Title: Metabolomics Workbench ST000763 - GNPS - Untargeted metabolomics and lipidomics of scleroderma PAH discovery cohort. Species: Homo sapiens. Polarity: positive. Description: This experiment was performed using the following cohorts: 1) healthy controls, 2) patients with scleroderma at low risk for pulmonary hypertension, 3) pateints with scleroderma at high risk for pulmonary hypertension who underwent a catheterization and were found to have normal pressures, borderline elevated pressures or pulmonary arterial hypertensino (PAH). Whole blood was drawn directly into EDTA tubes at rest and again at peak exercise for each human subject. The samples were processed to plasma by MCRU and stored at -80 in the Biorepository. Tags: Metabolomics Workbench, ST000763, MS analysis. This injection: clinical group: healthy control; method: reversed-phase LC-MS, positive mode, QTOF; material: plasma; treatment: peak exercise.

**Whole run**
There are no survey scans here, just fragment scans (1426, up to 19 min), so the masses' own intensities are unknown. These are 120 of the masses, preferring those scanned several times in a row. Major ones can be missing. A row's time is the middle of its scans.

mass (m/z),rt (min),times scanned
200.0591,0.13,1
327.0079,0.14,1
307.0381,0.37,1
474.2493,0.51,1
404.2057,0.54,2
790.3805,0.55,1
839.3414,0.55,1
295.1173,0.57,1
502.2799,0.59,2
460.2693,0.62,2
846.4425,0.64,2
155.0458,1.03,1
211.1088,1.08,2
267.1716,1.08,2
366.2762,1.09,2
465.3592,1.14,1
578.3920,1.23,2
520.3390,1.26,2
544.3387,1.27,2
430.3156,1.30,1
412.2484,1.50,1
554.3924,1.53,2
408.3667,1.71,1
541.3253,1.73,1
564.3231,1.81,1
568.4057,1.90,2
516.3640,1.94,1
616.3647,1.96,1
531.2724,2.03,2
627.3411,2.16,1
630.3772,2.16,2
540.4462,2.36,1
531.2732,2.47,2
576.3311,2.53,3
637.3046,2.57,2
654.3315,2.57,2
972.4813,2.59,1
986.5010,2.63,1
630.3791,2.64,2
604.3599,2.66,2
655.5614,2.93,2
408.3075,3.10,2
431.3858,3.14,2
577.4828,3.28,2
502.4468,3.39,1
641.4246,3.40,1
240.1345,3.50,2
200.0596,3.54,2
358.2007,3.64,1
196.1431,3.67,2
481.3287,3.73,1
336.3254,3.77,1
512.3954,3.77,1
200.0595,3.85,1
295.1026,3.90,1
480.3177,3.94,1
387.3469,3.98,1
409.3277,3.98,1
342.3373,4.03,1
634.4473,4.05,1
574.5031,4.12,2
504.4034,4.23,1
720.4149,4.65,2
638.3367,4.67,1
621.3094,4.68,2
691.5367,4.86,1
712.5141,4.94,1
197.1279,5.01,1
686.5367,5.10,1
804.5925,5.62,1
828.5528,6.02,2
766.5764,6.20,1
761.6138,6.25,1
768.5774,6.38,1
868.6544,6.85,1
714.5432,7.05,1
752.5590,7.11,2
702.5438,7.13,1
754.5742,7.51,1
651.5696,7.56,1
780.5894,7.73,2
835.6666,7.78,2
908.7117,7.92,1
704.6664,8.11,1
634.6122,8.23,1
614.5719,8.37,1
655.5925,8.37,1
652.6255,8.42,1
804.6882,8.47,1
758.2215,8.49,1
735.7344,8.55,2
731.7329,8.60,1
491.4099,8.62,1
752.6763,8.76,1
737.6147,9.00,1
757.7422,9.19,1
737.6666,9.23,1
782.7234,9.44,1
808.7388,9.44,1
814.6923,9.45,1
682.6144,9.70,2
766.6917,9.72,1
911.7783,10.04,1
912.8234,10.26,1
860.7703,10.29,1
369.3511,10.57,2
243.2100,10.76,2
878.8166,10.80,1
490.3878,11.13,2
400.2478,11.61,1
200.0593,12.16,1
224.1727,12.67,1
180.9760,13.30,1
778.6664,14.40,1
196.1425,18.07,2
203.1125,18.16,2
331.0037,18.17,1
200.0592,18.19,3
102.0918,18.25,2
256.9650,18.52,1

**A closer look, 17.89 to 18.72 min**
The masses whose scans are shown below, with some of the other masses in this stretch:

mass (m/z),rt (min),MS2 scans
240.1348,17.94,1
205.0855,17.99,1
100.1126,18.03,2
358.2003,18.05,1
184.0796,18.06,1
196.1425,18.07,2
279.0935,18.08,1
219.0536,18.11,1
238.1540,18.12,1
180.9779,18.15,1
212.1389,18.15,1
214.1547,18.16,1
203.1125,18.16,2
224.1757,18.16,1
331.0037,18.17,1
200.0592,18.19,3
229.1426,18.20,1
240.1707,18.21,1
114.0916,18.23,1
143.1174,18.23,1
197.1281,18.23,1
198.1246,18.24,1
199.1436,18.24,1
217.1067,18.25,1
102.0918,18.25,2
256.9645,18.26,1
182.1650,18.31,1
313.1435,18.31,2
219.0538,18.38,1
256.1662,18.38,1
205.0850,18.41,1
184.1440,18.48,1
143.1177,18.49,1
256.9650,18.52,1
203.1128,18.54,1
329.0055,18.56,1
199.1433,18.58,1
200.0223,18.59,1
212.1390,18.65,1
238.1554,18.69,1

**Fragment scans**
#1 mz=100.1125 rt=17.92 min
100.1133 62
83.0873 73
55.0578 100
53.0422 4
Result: Composition C6H14N+; not identified further.

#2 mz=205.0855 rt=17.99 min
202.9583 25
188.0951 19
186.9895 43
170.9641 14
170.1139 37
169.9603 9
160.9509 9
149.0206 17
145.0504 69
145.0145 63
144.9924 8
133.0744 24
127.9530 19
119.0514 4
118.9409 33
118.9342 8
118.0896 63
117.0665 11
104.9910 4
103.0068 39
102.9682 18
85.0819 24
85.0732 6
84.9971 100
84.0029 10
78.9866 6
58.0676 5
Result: Likely calcium adduct ion: CaC6H17N2O3+. A better scan would help confirm this. Confidence 0.69.

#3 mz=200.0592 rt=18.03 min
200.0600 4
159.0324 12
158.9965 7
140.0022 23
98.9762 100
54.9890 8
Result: Likely calcium adduct ion: CaC7H14NO3+. Confidence 0.58.

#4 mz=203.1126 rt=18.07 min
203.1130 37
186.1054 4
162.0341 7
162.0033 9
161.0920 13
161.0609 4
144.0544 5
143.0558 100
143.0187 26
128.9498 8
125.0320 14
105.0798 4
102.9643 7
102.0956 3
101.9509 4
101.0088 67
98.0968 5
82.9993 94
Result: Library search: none. No formula scored well. By mass alone: 161.0920 C6H13N2O3+.

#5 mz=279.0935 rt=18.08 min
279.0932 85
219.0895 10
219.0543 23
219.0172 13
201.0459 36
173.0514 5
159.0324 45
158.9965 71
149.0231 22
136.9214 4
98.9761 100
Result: Composition C18H16OP+; not identified further. Some main peaks are unassigned, so the spectrum may be mixed.

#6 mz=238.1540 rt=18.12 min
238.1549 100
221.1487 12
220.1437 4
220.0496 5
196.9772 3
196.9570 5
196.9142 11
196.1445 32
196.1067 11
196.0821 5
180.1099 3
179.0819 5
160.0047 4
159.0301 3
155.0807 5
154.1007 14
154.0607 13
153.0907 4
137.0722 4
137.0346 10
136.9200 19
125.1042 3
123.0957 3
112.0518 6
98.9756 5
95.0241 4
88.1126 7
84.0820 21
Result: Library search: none. No formula scored well. Mass differences fit H2O to 220.1437, C2H2O to 196.1445, C3H6 to 196.1067, C3H9N to 179.0819. By mass alone: 154.0607 C6H8N3O2+, 95.0241 C4H3N2O+, 88.1126 C5H14N+.

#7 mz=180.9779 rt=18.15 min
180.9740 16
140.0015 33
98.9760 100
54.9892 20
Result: Likely inorganic or metal-containing ion. Confidence 0.80.

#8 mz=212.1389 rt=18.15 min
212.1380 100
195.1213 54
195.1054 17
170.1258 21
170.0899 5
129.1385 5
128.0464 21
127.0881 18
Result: Tentative composition C10H18N3O2+.

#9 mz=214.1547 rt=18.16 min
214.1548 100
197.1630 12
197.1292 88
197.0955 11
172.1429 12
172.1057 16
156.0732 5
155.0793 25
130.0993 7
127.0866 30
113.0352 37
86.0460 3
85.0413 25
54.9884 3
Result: Likely formula C10H19N3O2 ([M+H]+, ion C10H20N3O2+). A better scan would help confirm this. Confidence 0.76.
Peaks: 214.1548 = C10H20N3O2+ precursor; 197.1292 = C10H17N2O2+ loss of NH3; 127.0866 = C6H11N2O+ loss of C4H9NO; 113.0352 = C4H5N2O2+ loss of C6H15N

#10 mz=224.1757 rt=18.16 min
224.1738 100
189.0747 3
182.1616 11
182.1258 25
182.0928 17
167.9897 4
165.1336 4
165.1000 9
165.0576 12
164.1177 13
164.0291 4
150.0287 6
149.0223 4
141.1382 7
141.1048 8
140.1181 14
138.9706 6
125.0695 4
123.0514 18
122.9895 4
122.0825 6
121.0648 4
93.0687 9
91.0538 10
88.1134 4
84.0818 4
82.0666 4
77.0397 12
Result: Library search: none. No formula scored well. By mass alone: 164.1177 C9H14N3+, 141.1382 C8H17N2+, 91.0538 C7H7+, 84.0818 C5H10N+. Often a marker: 91.0538 (benzyl or tropylium); isomers are possible.

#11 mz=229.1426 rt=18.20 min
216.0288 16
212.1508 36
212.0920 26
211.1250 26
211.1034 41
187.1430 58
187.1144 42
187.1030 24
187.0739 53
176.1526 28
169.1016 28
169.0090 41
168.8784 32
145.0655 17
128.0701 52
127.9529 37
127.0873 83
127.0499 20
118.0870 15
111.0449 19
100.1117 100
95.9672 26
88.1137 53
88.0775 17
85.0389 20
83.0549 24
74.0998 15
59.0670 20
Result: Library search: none. No formula scored well. By mass alone: 111.0449 C6H7O2+, 100.1117 C6H14N+.

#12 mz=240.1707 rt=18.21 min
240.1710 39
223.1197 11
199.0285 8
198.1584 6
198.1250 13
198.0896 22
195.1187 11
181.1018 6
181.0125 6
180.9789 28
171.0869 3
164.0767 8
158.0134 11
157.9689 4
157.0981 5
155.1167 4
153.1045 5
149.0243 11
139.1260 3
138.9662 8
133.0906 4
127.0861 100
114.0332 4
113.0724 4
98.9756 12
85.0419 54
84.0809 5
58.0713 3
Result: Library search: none. No formula scored well. Mass differences fit C3H6 to 198.1250. By mass alone: 84.0809 C5H10N+.

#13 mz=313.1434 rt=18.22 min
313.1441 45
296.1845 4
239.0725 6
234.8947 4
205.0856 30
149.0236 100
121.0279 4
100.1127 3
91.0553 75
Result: [M+H]+ of C19H20O4; probably Benzyl butyl phthalate, CCCCOC(=O)c1ccccc1C(=O)OCc1ccccc1 or a near isomer. Confidence 0.80.
Structure candidates for C19H20O4 [M+H]+, most likely first: Benzyl butyl phthalate, CCCCOC(=O)c1ccccc1C(=O)OCc1ccccc1, p=0.44; not listed, p=0.56
Peaks: 313.1441 = C19H21O4+ precursor; 205.0856 = C12H13O3+ loss of C7H8O; 149.0236 = C8H5O3+ loss of C11H16O; 121.0279 = C7H5O2+ loss of C12H16O2; 91.0553 = C7H7+

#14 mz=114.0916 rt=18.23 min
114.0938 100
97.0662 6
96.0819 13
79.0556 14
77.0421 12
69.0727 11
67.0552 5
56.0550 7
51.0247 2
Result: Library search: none. No formula scored well. Mass differences fit NH3 to 97.0662, H2O to 96.0819, H2O + NH3 to 79.0556. By mass alone: 67.0552 C5H7+.

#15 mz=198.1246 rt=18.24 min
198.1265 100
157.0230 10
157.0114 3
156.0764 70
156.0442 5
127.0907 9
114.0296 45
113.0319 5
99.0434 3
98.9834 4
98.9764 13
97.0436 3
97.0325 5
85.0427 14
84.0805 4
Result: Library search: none. No formula scored well. By mass alone: 156.0764 C6H10N3O2+, 84.0805 C5H10N+.

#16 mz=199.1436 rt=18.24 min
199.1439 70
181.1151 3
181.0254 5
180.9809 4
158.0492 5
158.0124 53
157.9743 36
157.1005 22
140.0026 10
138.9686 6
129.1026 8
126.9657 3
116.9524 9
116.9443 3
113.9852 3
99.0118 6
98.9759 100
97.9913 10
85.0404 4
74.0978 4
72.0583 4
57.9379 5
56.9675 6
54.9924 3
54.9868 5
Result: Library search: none. No formula scored well. By mass alone: 129.1026 C6H13N2O+.

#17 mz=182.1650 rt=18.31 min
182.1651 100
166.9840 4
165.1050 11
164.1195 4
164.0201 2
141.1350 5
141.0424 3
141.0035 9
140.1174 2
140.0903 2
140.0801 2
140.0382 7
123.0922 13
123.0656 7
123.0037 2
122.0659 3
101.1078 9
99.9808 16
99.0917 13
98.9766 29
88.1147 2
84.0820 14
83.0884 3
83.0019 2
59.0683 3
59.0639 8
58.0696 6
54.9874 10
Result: Tentative composition C10H20N3+. A better scan would help confirm this.

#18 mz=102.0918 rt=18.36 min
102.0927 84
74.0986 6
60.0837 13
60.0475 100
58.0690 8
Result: Tentative composition C5H12NO+.

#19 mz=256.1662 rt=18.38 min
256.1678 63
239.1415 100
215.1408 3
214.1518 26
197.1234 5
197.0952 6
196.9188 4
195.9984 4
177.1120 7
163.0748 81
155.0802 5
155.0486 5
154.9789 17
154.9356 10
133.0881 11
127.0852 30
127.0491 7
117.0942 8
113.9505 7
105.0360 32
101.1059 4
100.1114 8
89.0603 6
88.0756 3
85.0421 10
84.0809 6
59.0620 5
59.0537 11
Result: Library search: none. No formula scored well. By mass alone: 100.1114 C6H14N+, 89.0603 C4H9O2+, 84.0809 C5H10N+.

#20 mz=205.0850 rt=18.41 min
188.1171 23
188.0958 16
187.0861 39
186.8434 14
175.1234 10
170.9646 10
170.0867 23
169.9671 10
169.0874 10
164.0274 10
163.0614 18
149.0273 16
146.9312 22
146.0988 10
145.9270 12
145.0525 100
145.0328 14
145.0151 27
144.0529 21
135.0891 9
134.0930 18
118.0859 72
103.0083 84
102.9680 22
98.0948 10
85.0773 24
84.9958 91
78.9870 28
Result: Likely calcium adduct ion: CaC6H17N2O3+. A better scan would help confirm this. Confidence 0.69.

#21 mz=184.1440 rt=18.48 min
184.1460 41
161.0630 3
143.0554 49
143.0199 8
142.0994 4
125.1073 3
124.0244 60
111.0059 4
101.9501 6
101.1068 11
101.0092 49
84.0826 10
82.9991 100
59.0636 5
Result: Composition C9H18N3O+; not identified further. Another ion of the same compound would help confirm this. Some main peaks are unassigned, so the spectrum may be mixed.

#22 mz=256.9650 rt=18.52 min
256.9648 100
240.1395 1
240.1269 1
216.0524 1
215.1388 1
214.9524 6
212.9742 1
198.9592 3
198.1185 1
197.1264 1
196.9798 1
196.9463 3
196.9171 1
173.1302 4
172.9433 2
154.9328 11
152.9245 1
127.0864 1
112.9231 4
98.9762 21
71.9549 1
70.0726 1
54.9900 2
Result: Likely inorganic or metal-containing ion. Confidence 0.80.

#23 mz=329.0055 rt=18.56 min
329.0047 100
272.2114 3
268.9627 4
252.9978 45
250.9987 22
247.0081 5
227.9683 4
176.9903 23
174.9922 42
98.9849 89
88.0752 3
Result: Tentative composition C9H19Cl3O4P+. The selected precursor is its M+2 isotope peak.

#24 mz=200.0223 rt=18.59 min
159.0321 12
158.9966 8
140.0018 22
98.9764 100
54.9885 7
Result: Likely calcium adduct ion: CaC6H10NO4+. Confidence 0.80.

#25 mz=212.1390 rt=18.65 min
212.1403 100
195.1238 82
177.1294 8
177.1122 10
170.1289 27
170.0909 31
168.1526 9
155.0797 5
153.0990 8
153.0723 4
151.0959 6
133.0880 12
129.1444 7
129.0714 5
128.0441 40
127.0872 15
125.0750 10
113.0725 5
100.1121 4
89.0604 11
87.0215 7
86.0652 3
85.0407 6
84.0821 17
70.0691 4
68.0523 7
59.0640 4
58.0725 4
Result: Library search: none. No formula scored well. Mass differences fit C2H2O to 170.1289. By mass alone: 127.0872 C6H11N2O+, 89.0604 C4H9O2+.

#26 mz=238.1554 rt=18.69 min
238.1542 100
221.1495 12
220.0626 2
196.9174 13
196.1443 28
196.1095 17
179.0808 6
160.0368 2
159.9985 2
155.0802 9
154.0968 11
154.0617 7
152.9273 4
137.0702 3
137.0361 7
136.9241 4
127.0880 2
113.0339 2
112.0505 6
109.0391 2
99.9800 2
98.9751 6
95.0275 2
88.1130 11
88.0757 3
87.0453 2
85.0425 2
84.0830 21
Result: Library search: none. No formula scored well. Mass differences fit C2H2O to 196.1443, C3H6 to 196.1095. By mass alone: 154.0968 C7H12N3O+, 113.0339 C4H5N2O2+, 109.0391 C5H5N2O+, 88.1130 C5H14N+, 88.0757 C4H10NO+.

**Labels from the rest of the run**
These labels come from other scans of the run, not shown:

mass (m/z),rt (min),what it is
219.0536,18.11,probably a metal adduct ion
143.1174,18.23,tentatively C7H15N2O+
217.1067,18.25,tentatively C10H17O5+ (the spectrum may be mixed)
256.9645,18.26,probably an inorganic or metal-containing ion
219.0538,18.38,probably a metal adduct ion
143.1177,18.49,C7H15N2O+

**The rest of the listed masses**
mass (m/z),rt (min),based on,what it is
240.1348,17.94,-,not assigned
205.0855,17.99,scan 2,probably a calcium adduct ion
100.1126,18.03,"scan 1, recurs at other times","probably C6H14N+ (perhaps background, or a peak's tail)"
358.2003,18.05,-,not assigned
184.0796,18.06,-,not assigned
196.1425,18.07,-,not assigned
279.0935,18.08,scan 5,probably C18H16OP+ (the spectrum may be mixed)
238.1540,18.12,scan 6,not assigned
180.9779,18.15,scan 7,probably an inorganic or metal-containing ion
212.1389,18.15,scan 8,tentatively C10H18N3O2+
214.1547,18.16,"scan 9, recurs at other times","probably C10H19N3O2 [M+H]+ (perhaps background, or a peak's tail)"
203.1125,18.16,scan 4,not assigned
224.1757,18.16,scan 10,not assigned
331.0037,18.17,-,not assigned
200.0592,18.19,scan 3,probably a calcium adduct ion
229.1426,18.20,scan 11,not assigned
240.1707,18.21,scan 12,not assigned
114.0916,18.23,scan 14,not assigned
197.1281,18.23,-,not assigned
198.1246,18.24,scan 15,not assigned
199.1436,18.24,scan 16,not assigned
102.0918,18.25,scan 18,tentatively C5H12NO+
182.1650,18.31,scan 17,tentatively C10H20N3+
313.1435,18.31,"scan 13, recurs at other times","likely Benzyl butyl phthalate or an isomer, C19H20O4 [M+H]+, usually a lab contaminant (perhaps background, or a peak's tail)"
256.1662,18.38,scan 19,not assigned
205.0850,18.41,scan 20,probably a calcium adduct ion
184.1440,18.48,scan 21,probably C9H18N3O+ (the spectrum may be mixed)
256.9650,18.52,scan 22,probably an inorganic or metal-containing ion
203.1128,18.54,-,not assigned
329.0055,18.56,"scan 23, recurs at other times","perhaps an isotope peak of C9H19Cl3O4P+ (perhaps background, or a peak's tail)"
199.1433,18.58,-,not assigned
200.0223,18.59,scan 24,probably a calcium adduct ion
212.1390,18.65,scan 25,not assigned
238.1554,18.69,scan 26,not assigned